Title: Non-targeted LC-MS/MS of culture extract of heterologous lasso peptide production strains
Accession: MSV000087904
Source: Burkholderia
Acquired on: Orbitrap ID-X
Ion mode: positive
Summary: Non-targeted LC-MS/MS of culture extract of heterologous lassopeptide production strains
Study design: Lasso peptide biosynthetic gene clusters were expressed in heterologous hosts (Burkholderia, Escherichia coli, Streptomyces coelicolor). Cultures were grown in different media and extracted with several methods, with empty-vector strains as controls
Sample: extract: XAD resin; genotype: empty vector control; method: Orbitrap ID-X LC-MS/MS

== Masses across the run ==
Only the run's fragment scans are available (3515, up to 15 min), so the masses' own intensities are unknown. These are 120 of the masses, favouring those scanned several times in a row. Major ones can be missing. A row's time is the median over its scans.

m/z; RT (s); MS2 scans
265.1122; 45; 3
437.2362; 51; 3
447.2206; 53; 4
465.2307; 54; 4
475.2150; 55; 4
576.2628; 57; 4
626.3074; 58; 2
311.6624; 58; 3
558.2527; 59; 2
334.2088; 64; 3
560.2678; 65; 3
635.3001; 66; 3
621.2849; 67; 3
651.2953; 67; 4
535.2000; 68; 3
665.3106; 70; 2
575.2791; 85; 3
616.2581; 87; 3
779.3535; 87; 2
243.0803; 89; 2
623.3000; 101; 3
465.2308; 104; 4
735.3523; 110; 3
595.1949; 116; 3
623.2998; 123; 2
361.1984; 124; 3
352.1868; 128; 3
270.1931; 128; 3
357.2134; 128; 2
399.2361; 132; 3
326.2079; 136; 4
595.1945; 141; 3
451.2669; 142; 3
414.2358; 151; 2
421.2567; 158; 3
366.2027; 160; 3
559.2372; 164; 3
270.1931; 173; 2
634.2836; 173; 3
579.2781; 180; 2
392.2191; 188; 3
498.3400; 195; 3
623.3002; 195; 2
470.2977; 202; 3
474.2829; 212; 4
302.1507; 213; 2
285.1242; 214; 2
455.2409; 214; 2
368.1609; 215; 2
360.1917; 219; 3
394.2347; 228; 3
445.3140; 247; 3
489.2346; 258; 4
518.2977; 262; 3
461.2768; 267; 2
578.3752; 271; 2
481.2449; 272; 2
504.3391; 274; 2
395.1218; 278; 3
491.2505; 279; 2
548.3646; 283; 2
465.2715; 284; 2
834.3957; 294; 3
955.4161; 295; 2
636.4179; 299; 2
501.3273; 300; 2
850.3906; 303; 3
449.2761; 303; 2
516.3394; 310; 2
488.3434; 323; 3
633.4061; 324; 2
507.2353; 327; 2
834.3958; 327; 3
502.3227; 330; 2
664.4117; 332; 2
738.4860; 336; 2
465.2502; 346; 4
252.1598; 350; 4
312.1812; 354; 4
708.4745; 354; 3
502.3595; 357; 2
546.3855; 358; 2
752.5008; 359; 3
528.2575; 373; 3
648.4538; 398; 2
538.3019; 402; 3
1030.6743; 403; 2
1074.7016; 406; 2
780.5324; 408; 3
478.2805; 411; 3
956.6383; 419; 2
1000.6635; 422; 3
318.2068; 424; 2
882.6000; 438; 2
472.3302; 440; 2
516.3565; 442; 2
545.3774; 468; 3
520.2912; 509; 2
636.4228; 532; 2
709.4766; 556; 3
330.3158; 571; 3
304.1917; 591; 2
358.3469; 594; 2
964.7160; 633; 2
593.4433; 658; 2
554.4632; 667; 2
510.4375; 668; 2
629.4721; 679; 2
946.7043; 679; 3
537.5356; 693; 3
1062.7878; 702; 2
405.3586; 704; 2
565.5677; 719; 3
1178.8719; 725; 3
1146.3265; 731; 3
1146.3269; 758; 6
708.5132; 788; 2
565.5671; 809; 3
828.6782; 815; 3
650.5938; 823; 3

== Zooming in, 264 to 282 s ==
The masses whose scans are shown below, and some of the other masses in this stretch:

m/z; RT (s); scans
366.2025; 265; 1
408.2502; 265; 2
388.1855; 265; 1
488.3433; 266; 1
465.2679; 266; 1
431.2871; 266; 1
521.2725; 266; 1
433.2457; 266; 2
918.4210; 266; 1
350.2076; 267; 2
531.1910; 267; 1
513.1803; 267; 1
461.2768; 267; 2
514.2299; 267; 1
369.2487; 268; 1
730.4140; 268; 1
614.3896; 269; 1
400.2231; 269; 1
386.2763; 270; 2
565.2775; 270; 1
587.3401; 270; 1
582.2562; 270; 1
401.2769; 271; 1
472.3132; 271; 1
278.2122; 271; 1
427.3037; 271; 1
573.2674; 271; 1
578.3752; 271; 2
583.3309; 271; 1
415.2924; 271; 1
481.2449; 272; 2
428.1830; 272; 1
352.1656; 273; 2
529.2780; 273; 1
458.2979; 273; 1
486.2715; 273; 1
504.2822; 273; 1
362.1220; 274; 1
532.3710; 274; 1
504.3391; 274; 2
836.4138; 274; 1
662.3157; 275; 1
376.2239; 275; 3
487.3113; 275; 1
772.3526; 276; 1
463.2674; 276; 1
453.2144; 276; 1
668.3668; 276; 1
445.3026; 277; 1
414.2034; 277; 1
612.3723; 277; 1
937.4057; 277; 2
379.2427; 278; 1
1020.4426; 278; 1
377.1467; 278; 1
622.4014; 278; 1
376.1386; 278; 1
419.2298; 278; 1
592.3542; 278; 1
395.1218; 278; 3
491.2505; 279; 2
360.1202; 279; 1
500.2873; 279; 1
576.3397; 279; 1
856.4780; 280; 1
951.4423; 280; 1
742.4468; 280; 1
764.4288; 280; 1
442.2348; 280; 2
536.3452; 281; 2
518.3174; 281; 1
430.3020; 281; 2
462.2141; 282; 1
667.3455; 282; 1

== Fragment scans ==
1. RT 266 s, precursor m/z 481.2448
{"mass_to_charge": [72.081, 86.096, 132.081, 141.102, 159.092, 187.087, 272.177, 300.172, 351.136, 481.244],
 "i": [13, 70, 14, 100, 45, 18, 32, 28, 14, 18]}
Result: [M+H]+ of C26H32N4O5; a weak lead is CCC(C)C(N)C(=O)NC(Cc1c[nH]c2ccccc12)C(=O)NC(Cc1ccc(O)cc1)C(=O)O or something close to it. Class: Polypeptides.
Assigned peaks: 72.081 = C4H10N+; 86.096 = C5H12N+; 132.081 = C9H10N+; 141.102 = C7H13N2O+; 159.092 = C10H11N2+; 187.087 = C11H11N2O+; 272.177 = C18H24O2+•; 300.172 = C19H24O3+•; 351.136 = C23H17N3O+•; 481.244 = C26H33N4O5+ precursor
Structure candidates for C26H32N4O5 [M+H]+, most likely first: CCC(C)C(N)C(=O)NC(Cc1c[nH]c2ccccc12)C(=O)NC(Cc1ccc(O)cc1)C(=O)O: 0.33; CC(C)CC(N)C(=O)NC(Cc1c[nH]c2ccccc12)C(=O)NC(Cc1ccc(O)cc1)C(=O)O: 0.11; not listed: 0.56

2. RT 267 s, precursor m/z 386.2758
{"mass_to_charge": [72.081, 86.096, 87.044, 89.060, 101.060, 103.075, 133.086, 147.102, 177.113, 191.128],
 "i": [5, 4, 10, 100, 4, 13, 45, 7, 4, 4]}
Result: C17H40NO8+; most likely C17H36O8 as [M+NH4]+. No structure assigned. Class: Organooxygen compounds.
Assigned peaks: 87.044 = C4H7O2+; 89.060 = C4H9O2+; 103.075 = C5H11O2+; 147.102 = C7H15O3+; 177.113 = C8H17O4+

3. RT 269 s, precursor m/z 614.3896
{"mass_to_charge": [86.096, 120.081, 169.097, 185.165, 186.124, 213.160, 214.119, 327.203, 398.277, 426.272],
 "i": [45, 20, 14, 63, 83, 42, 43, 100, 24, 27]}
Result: Ranked ion formulas (unconfirmed): C31H53N5NaO6+ 0.12. Small ions: 169.097 C8H13N2O2+, 120.081 C8H10N+, 86.096 C5H12N+. Often a marker: 120.081 (phenylalanine immonium), 86.096 (leucine or isoleucine immonium); isomers are possible.

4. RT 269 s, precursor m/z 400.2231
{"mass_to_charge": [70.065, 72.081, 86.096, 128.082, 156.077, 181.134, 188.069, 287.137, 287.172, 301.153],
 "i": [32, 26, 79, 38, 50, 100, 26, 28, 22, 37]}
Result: [M+Na]+ of C20H31N3O4; a weak lead is Val-Ile-Phe, CCC(C)C(NC(=O)C(N)C(C)C)C(=O)NC(Cc1ccccc1)C(=O)O or something close to it. Class: Polypeptides. This ion alone may not settle the call.
Assigned peaks: 70.065 = C4H8N+; 72.081 = C4H10N+; 86.096 = C5H12N+; 128.082 = C5H10N3O+; 156.077 = C6H10N3O2+; 181.134 = C10H17N2O+; 188.069 = C9H11NNaO2+; 287.137 = C14H20N2NaO3+; 287.172 = C15H24N2NaO2+; 301.153 = C15H22N2NaO3+ (C5H9NO lost)

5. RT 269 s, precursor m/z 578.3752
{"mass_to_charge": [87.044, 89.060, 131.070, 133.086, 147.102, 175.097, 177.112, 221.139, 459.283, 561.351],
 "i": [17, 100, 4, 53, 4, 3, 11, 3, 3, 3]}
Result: C25H56NO13+; most likely C25H52O13 as [M+NH4]+. No structure assigned. Class: Organooxygen compounds.
Assigned peaks: 87.044 = C4H7O2+; 89.060 = C4H9O2+; 131.070 = C6H11O3+; 177.112 = C8H17O4+

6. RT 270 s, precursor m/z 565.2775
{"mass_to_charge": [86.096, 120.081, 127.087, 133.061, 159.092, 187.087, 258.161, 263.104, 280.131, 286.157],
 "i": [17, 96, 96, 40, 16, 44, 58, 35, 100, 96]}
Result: C29H37N6O6+; most likely C29H36N6O6 as [M+H]+. No structure assigned. Class: Polypeptides.
Assigned peaks: 86.096 = C5H12N+; 120.081 = C8H10N+; 127.087 = C6H11N2O+; 133.061 = C4H9N2O3+; 159.092 = C10H11N2+; 187.087 = C11H11N2O+; 258.161 = C15H20N3O+; 280.131 = C15H20O5+•; 286.157 = C18H22O3+•
Structure candidates for C29H36N6O6 [M+H]+, most likely first: CC(C)C(N)C(=O)NC(Cc1c[nH]c2ccccc12)C(=O)NC(Cc1ccccc1)C(=O)NC(CC(N)=O)C(=O)O (in silico): 0.24; not listed: 0.76

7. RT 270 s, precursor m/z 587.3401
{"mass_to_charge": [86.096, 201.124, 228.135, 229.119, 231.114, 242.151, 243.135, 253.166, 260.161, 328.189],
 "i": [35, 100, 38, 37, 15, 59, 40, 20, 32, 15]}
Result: C26H47N6O9+; most likely C26H46N6O9 as [M+H]+. No structure assigned.
Assigned peaks: 86.096 = C5H12N+; 201.124 = C9H17N2O3+; 228.135 = C10H18N3O3+; 229.119 = C10H17N2O4+; 231.114 = C13H15N2O2+; 242.151 = C11H20N3O3+; 253.166 = C12H21N4O2+; 260.161 = C11H22N3O4+; 328.189 = C17H28O6+•
Structure candidates for C26H46N6O9 [M+H]+, most likely first: CCC(C)C(NC(=O)C(CCC(N)=O)NC(=O)C(NC(=O)C(NC(=O)C(N)CC(=O)O)C(C)CC)C(C)C)C(=O)O (in silico): 0.10; not listed: 0.90

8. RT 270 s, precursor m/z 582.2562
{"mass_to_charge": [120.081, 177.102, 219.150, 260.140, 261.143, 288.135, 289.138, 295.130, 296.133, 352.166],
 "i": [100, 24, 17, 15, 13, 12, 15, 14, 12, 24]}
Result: Best ion formula, uncertain: C29H36N5O8+.
Assigned peaks: 120.081 = C8H10N+; 177.102 = C10H13N2O+; 219.150 = C13H19N2O+; 260.140 = C14H18N3O2+; 289.138 = C10H19N5O5+•; 295.130 = C14H19N2O5+; 352.166 = C20H22N3O3+

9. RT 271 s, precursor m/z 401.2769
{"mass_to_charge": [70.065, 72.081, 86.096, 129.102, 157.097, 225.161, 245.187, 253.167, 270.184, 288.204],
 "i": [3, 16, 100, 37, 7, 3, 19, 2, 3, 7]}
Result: C19H37N4O5+; most likely C19H36N4O5 as [M+H]+. No structure assigned. Class: Polypeptides.
Assigned peaks: 72.081 = C4H10N+; 86.096 = C5H12N+; 129.102 = C6H13N2O+; 157.097 = C7H13N2O2+; 245.187 = C12H25N2O3+
Structure candidates for C19H36N4O5 [M+H]+, most likely first: CC(C)CC(NC(=O)C(CC(C)C)NC(=O)C(NC(=O)CN)C(C)C)C(=O)O (in silico): 0.09; CCC(C)C(NC(=O)C(NC(=O)CN)C(C)C)C(=O)NC(CC(C)C)C(=O)O (in silico): 0.03; not listed: 0.88

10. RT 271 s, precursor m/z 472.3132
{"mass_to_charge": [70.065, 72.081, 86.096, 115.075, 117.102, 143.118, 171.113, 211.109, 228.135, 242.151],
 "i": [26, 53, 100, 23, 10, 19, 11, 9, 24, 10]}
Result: C22H42N5O6+; most likely C22H41N5O6 as [M+H]+. No structure assigned.
Assigned peaks: 70.065 = C4H8N+; 72.081 = C4H10N+; 86.096 = C5H12N+; 115.075 = C6H11O2+; 117.102 = C5H13N2O+; 143.118 = C7H15N2O+; 171.113 = C8H15N2O2+; 211.109 = C10H15N2O3+; 228.135 = C10H18N3O3+; 242.151 = C11H20N3O3+

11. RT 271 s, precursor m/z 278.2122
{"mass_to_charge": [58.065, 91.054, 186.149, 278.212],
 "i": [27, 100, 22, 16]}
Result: C17H28NO2+; most likely C17H28NO2 as [M]+. No structure assigned. Class: Benzene and substituted derivatives.
Assigned peaks: 58.065 = C3H8N+; 91.054 = C7H7+; 186.149 = C10H20NO2+ (C7H8 lost); 278.212 = C17H28NO2+ precursor
Structure candidates for C17H28NO2 [M]+, most likely first: C[N+](C)(CCCCCCCC(=O)O)Cc1ccccc1 (in silico): 0.24; not listed: 0.76

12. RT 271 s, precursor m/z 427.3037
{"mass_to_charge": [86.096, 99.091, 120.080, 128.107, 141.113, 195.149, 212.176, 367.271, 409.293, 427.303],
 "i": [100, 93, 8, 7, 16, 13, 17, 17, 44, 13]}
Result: Level 2: leupeptin | C20H38N6O4 | [M+H]+ | CC(=O)NC(CC(C)C)C(=O)NC(CC(C)C)C(=O)NC(C=O)CCCN=C(N)N A positional isomer or stereoisomer could give the same spectrum. Belongs to Organic acids and derivatives > Carboxylic acids and derivatives.
Assigned peaks: 86.096 = C5H12N+; 99.091 = C5H11N2+; 128.107 = C7H14NO+; 141.113 = C6H13N4+; 195.149 = C11H19N2O+; 212.176 = C11H22N3O+; 367.271 = C19H35N4O3+ (CH4N2O lost); 409.293 = C20H37N6O3+ (H2O lost); 427.303 = C20H39N6O4+ precursor

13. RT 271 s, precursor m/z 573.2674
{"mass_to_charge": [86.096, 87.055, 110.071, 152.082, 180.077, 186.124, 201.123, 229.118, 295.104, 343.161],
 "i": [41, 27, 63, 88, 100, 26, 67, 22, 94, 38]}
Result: C27H37N6O8+; most likely C27H36N6O8 as [M+H]+. No structure assigned. Class: Polypeptides.
Assigned peaks: 86.096 = C5H12N+; 87.055 = C3H7N2O+; 110.071 = C5H8N3+; 152.082 = C7H10N3O+; 180.077 = C8H10N3O2+; 186.124 = C8H16N3O2+; 201.123 = C9H17N2O3+; 229.118 = C10H17N2O4+; 295.104 = C12H15N4O5+; 343.161 = C14H23N4O6+
Structure candidates for C27H36N6O8 [M+H]+, most likely first: CCC(C)C(NC(=O)C(Cc1ccccc1)NC(=O)C(CC(=O)O)NC(=O)C(Cc1cnc[nH]1)NC(C)=O)C(=O)O (in silico): 0.11; CC(=O)NC(Cc1cnc[nH]1)C(=O)NC(CC(=O)O)C(=O)NC(Cc1ccccc1)C(=O)NC(CC(C)C)C(=O)O (in silico): 0.05; not listed: 0.84

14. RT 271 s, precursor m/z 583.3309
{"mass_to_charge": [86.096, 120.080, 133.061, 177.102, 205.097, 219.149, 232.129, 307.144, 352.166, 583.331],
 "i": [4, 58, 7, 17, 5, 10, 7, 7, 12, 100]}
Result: Comes out with scan 5, and together they fit one molecule, C25H52O13, as [M+NH4]+ there and [M+Na]+ here. Going by this scan only: Small ions: 120.080 C8H10N+, 86.096 C5H12N+. Often a marker: 120.080 (phenylalanine immonium); isomers are possible.

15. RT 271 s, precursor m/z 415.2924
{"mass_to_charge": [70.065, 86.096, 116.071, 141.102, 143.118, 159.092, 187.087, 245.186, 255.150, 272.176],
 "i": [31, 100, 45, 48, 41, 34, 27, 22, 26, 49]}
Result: C20H39N4O5+; most likely C20H38N4O5 as [M+H]+. No structure assigned. Class: Polypeptides. A better scan would help confirm this.
Assigned peaks: 70.065 = C4H8N+; 86.096 = C5H12N+; 116.071 = C5H10NO2+; 141.102 = C7H13N2O+; 143.118 = C7H15N2O+; 159.092 = C10H11N2+; 187.087 = C11H11N2O+; 245.186 = C12H25N2O3+; 272.176 = C18H24O2+•

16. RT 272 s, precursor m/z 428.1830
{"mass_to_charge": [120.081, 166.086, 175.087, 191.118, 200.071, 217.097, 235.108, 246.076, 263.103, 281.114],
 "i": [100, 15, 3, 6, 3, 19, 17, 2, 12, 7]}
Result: [M+H]+ of C22H25N3O6; a weak lead is Phe-Asp-Phe, NC(Cc1ccccc1)C(=O)NC(CC(=O)O)C(=O)NC(Cc1ccccc1)C(=O)O or something close to it.
Assigned peaks: 120.081 = C8H10N+; 166.086 = C9H12NO2+; 191.118 = C11H15N2O+; 217.097 = C12H13N2O2+; 235.108 = C12H15N2O3+; 263.103 = C13H15N2O4+; 281.114 = C13H17N2O5+

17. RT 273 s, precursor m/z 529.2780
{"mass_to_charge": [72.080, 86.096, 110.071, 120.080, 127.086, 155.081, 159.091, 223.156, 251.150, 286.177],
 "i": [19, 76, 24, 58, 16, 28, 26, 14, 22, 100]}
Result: Best ion formula, uncertain: C26H37N6O6+.
Assigned peaks: 72.080 = C4H10N+; 86.096 = C5H12N+; 110.071 = C5H8N3+; 120.080 = C8H10N+; 127.086 = C6H11N2O+; 155.081 = C7H11N2O2+; 159.091 = C10H11N2+; 223.156 = C11H19N4O+; 251.150 = C12H19N4O2+; 286.177 = C13H24N3O4+

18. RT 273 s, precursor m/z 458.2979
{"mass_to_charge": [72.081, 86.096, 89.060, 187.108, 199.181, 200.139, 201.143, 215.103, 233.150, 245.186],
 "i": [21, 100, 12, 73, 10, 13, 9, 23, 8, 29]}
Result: Best ion formula, uncertain: C21H40N5O6+.
Assigned peaks: 72.081 = C4H10N+; 86.096 = C5H12N+; 187.108 = C8H15N2O3+; 199.181 = C11H23N2O+; 200.139 = C9H18N3O2+; 215.103 = C9H15N2O4+; 233.150 = C10H21N2O4+; 245.186 = C12H25N2O3+

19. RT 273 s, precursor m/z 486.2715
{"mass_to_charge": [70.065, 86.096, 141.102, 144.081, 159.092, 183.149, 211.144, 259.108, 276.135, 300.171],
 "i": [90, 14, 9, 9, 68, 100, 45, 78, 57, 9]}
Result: C25H36N5O5+; most likely C25H35N5O5 as [M+H]+. No structure assigned. Class: Polypeptides.
Assigned peaks: 70.065 = C4H8N+; 86.096 = C5H12N+; 141.102 = C7H13N2O+; 144.081 = C10H10N+; 159.092 = C10H11N2+; 183.149 = C10H19N2O+; 211.144 = C11H19N2O2+; 259.108 = C14H15N2O3+; 276.135 = C14H18N3O3+; 300.171 = C17H22N3O2+
Structure candidates for C25H35N5O5 [M+H]+, most likely first: CCC(C)C(NC(=O)C1CCCN1)C(=O)NC(Cc1c[nH]c2ccccc12)C(=O)NC(C)C(=O)O (in silico): 0.08; CC(C)CC(NC(=O)C1CCCN1)C(=O)NC(Cc1c[nH]c2ccccc12)C(=O)NC(C)C(=O)O (in silico): 0.04; not listed: 0.88

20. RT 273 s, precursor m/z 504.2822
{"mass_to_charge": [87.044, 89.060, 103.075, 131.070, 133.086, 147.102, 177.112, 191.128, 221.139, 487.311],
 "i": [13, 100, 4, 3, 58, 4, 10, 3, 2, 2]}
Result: Best ion formula, uncertain: C25H38N5O6+. A better scan would help confirm this.
Assigned peaks: 87.044 = C4H7O2+

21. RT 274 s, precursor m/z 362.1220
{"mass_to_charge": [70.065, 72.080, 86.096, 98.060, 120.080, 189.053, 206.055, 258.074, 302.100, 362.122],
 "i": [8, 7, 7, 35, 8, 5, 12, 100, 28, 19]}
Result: Ranked ion formulas (unconfirmed): C16H21NNaO7+ 0.22. Neutral losses: C2H4O2 to 302.100. Small ions: 120.080 C8H10N+, 98.060 C5H8NO+, 86.096 C5H12N+, 72.080 C4H10N+, 70.065 C4H8N+.

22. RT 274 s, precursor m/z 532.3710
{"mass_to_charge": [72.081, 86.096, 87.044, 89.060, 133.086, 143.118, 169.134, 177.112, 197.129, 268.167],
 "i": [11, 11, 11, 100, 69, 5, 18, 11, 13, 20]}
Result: C24H54NO11+; most likely C24H50O11 as [M+NH4]+. No structure assigned. Class: Organooxygen compounds.
Assigned peaks: 87.044 = C4H7O2+; 89.060 = C4H9O2+; 177.112 = C8H17O4+; 268.167 = C15H24O4+•
Structure candidates for C24H50O11 [M+NH4]+, most likely first: CC(CO)OCC(C)OCC(C)OCC(C)OCCOCCOCCOCCOCCOCCO (in silico): 0.08; CCCCOCCOCCOCCOCCOCCOCCOCCOCCOCCOCCO: 0.08; CCC(C)OCCOCCOCCOCCOCCOCCOCCOCCOCCOCCO: 0.04; not listed: 0.80

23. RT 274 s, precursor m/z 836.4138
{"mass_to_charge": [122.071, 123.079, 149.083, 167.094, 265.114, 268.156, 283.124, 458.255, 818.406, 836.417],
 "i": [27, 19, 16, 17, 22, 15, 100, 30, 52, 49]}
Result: Small ions: 149.083 C7H9N4+, 122.071 C6H8N3+.

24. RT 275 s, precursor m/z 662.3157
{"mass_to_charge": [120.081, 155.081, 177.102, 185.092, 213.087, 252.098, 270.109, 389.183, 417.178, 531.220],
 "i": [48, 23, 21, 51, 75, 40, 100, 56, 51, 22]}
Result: C30H44N7O10+; most likely C30H43N7O10 as [M+H]+. No structure assigned. Class: Polypeptides.
Assigned peaks: 120.081 = C8H10N+; 155.081 = C7H11N2O2+; 177.102 = C10H13N2O+; 185.092 = C8H13N2O3+; 213.087 = C9H13N2O4+; 252.098 = C11H14N3O4+; 417.178 = C20H25N4O6+; 531.220 = C24H31N6O8+

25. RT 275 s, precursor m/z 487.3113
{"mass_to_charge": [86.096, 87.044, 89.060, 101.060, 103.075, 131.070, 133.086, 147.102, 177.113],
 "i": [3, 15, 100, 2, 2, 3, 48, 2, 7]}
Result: The ion is C22H47O11+. Class: Organooxygen compounds.
Assigned peaks: 87.044 = C4H7O2+; 89.060 = C4H9O2+; 177.113 = C8H17O4+

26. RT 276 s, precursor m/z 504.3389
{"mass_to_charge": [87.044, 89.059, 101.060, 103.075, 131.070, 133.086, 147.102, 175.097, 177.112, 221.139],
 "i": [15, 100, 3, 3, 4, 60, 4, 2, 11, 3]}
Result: C22H50NO11+; most likely C22H46O11 as [M+NH4]+. No structure assigned. Class: Organooxygen compounds.
Assigned peaks: 87.044 = C4H7O2+; 89.059 = C4H9O2+; 131.070 = C6H11O3+; 147.102 = C7H15O3+; 177.112 = C8H17O4+
Structure candidates for C22H46O11 [M+NH4]+, most likely first: CCOCCOCCOCCOCCOCCOCCOCCOCCOCCOCCO: 0.61; OCCOCCOCCOCCOCCCCOCCOCCOCCOCCOCCO: 0.03; not listed: 0.36

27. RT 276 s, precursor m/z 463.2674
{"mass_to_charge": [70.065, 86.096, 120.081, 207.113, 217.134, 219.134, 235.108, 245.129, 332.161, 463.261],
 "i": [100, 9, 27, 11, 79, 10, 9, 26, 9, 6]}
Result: Best ion formula, uncertain: C22H35N6O5+.
Assigned peaks: 70.065 = C4H8N+; 86.096 = C5H12N+; 120.081 = C8H10N+; 207.113 = C11H15N2O2+; 217.134 = C13H17N2O+; 219.134 = C9H19N2O4+; 235.108 = C12H15N2O3+; 245.129 = C14H17N2O2+; 332.161 = C17H22N3O4+; 463.261 = C22H35N6O5+ precursor

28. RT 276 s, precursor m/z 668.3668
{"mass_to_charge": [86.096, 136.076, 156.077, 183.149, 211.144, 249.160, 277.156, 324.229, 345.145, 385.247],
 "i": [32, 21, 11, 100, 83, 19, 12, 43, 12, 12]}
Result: C35H50N5O8+; most likely C35H49N5O8 as [M+H]+. No structure assigned. Class: Polypeptides.
Assigned peaks: 86.096 = C5H12N+; 136.076 = C8H10NO+; 156.077 = C6H10N3O2+; 183.149 = C10H19N2O+; 211.144 = C11H19N2O2+; 249.160 = C14H21N2O2+; 277.156 = C15H21N2O3+; 324.229 = C17H30N3O3+; 345.145 = C18H21N2O5+
Structure candidates for C35H49N5O8 [M+H]+, most likely first: CCC(C)C(NC(=O)C1CCCN1)C(=O)NC(CC(C)C)C(=O)NC(Cc1ccc(O)cc1)C(=O)NC(Cc1ccc(O)cc1)C(=O)O (in silico): 0.05; CCC(C)C(NC(=O)C(CC(C)C)NC(=O)C1CCCN1)C(=O)NC(Cc1ccc(O)cc1)C(=O)NC(Cc1ccc(O)cc1)C(=O)O (in silico): 0.04; CC(C)CC(NC(=O)C1CCCN1)C(=O)NC(CC(C)C)C(=O)NC(Cc1ccc(O)cc1)C(=O)NC(Cc1ccc(O)cc1)C(=O)O (in silico): 0.03; not listed: 0.88

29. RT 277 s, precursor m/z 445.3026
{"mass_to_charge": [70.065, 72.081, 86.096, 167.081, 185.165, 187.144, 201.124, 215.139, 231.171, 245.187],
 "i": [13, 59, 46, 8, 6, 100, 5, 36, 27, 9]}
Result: C21H41N4O6+; most likely C21H40N4O6 as [M+H]+. No structure assigned.
Assigned peaks: 70.065 = C4H8N+; 72.081 = C4H10N+; 86.096 = C5H12N+; 167.081 = C8H11N2O2+; 185.165 = C10H21N2O+; 187.144 = C9H19N2O2+; 201.124 = C9H17N2O3+; 215.139 = C10H19N2O3+; 231.171 = C11H23N2O3+; 245.187 = C12H25N2O3+

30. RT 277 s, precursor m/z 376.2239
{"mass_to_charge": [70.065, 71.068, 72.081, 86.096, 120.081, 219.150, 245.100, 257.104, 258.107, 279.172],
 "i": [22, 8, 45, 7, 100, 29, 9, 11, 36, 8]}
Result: C20H30N3O4+; most likely C20H29N3O4 as [M+H]+. No structure assigned.
Assigned peaks: 70.065 = C4H8N+; 72.081 = C4H10N+; 86.096 = C5H12N+; 120.081 = C8H10N+; 219.150 = C13H19N2O+; 257.104 = C15H15NO3+•

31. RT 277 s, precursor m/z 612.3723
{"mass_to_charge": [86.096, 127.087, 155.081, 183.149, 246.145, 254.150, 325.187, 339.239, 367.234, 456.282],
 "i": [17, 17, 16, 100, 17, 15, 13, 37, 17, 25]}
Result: C28H50N7O8+; most likely C28H49N7O8 as [M+H]+. No structure assigned.
Assigned peaks: 86.096 = C5H12N+; 127.087 = C6H11N2O+; 155.081 = C7H11N2O2+; 183.149 = C10H19N2O+; 246.145 = C10H20N3O4+; 254.150 = C12H20N3O3+; 456.282 = C21H38N5O6+

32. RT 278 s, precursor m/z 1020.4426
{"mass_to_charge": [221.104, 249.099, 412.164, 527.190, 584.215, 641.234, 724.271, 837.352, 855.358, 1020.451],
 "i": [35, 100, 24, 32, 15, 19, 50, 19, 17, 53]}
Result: Unknown.

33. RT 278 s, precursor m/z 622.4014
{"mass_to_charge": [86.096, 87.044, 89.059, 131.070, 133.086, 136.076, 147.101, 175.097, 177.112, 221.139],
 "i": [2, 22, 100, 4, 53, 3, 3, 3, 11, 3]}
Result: C27H60NO14+; most likely C27H56O14 as [M+NH4]+. No structure assigned. Class: Organooxygen compounds.
Assigned peaks: 87.044 = C4H7O2+; 89.059 = C4H9O2+; 131.070 = C6H11O3+; 177.112 = C8H17O4+

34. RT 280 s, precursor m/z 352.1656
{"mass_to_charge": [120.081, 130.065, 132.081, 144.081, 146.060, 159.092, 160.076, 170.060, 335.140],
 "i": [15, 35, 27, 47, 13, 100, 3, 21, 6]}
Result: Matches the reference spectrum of Trp-Phe. Formula C20H21N3O3, ion [M+H]+, structure NC(Cc1c[nH]c2ccccc12)C(=O)NC(Cc1ccccc1)C(=O)O. Compound class: Organic acids and derivatives / Carboxylic acids and derivatives.
Assigned peaks: 120.081 = C8H10N+ phenylalanine immonium; 130.065 = C9H8N+ indolylmethyl (quinolinium); 132.081 = C9H10N+ from *Cc1c[nH]c2ccccc12; 144.081 = C10H10N+; 146.060 = C9H8NO+; 159.092 = C10H11N2+ tryptophan immonium; 160.076 = C10H10NO+; 170.060 = C11H8NO+; 335.140 = C20H19N2O3+ (NH3 lost)

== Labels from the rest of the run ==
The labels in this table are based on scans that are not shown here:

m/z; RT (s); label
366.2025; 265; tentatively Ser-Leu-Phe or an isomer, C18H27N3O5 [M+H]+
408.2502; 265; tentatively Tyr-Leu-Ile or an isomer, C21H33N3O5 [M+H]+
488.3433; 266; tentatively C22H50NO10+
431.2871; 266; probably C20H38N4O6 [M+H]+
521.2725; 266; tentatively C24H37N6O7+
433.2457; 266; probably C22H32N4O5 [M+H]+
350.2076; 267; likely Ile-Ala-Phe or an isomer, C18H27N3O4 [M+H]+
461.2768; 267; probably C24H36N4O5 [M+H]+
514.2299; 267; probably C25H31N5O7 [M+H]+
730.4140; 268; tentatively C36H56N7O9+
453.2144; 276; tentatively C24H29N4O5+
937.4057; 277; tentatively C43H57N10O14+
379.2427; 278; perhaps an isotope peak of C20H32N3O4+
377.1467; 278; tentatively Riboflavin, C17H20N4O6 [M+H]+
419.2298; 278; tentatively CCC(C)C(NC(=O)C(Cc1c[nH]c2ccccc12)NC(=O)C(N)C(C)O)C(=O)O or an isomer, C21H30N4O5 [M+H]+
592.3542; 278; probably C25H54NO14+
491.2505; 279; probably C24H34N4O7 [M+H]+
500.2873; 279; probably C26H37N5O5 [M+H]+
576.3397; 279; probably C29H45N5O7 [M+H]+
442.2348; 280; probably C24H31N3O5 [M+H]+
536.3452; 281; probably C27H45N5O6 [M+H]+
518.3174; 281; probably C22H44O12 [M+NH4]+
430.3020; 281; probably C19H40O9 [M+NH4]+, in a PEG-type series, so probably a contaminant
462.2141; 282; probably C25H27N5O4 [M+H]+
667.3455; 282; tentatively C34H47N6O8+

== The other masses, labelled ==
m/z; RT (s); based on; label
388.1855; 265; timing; probably [M+Na]+ of the molecule that gives 366.2025 (tentatively Ser-Leu-Phe or an isomer)
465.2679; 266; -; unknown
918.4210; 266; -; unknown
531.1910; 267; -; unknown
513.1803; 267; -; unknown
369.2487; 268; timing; probably [M+H]+ of the molecule that gives 386.2763 (C17H36O8), in a PEG-type series, so probably a contaminant
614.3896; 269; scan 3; unknown
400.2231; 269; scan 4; tentatively Val-Ile-Phe or an isomer, C20H31N3O4 [M+Na]+
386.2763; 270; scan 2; probably C17H36O8 [M+NH4]+, in a PEG-type series, so probably a contaminant
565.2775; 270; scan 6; probably C29H36N6O6 [M+H]+
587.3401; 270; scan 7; probably C26H46N6O9 [M+H]+
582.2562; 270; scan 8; tentatively C29H36N5O8+
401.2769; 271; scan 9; probably C19H36N4O5 [M+H]+
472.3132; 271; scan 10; probably C22H41N5O6 [M+H]+
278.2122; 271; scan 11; probably C17H28NO2 [M]+
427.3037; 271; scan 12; putatively leupeptin or an isomer, C20H38N6O4 [M+H]+
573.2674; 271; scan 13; probably C27H36N6O8 [M+H]+
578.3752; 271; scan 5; probably C25H52O13 [M+NH4]+, in a PEG-type series, so probably a contaminant
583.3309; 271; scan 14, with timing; probably [M+Na]+ of the molecule that gives 578.3752 (C25H52O13), in a PEG-type series, so probably a contaminant
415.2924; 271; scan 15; probably C20H38N4O5 [M+H]+
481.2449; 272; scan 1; tentatively CCC(C)C(N)C(=O)NC(Cc1c[nH]c2ccccc12)C(=O)NC(Cc1ccc(O)cc1)C(=O)O or an isomer, C26H32N4O5 [M+H]+
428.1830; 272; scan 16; tentatively Phe-Asp-Phe or an isomer, C22H25N3O6 [M+H]+
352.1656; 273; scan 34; putatively Trp-Phe, C20H21N3O3 [M+H]+
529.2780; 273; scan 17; tentatively C26H37N6O6+
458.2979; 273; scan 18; tentatively C21H40N5O6+
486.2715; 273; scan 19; probably C25H35N5O5 [M+H]+
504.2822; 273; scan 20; tentatively C25H38N5O6+
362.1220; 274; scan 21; unknown
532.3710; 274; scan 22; probably C24H50O11 [M+NH4]+
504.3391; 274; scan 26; probably C22H46O11 [M+NH4]+, in a PEG-type series, so probably a contaminant
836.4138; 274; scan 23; unknown
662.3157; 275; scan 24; probably C30H43N7O10 [M+H]+
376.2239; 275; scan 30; probably C20H29N3O4 [M+H]+
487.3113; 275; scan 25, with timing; probably [M+H]+ of the molecule that gives 504.3391 (C22H46O11), in a PEG-type series, so probably a contaminant
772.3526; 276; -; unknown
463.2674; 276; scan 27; tentatively C22H35N6O5+
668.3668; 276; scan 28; probably C35H49N5O8 [M+H]+
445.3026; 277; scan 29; probably C21H40N4O6 [M+H]+
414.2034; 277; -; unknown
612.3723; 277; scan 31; probably C28H49N7O8 [M+H]+
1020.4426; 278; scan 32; unknown
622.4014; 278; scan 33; probably C27H56O14 [M+NH4]+, in a PEG-type series, so probably a contaminant
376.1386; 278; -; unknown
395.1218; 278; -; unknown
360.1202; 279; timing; probably [M+H-NH3]+ of the molecule that gives 377.1467 (tentatively Riboflavin)
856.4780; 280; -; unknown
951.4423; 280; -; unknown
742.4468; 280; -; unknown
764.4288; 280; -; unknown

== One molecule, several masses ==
- At 265 s, 2 masses probably come from one molecule, tentatively Ser-Leu-Phe or an isomer (C18H27N3O5): 366.2025 [M+H]+ and 388.1855 [M+Na]+.
- At 270 s, 2 masses probably come from one molecule, C17H36O8, in a PEG-type series, so probably a contaminant: 386.2763 [M+NH4]+ and 369.2487 [M+H]+.
- At 271 s, 2 masses probably come from one molecule, C25H52O13, in a PEG-type series, so probably a contaminant: 578.3752 [M+NH4]+ and 583.3309 [M+Na]+.
- At 274 s, 2 masses probably come from one molecule, C22H46O11, in a PEG-type series, so probably a contaminant: 504.3391 [M+NH4]+ and 487.3113 [M+H]+.
- At 278 s, 2 masses probably come from one molecule, tentatively Riboflavin (C17H20N4O6): 377.1467 [M+H]+ and 360.1202 [M+H-NH3]+.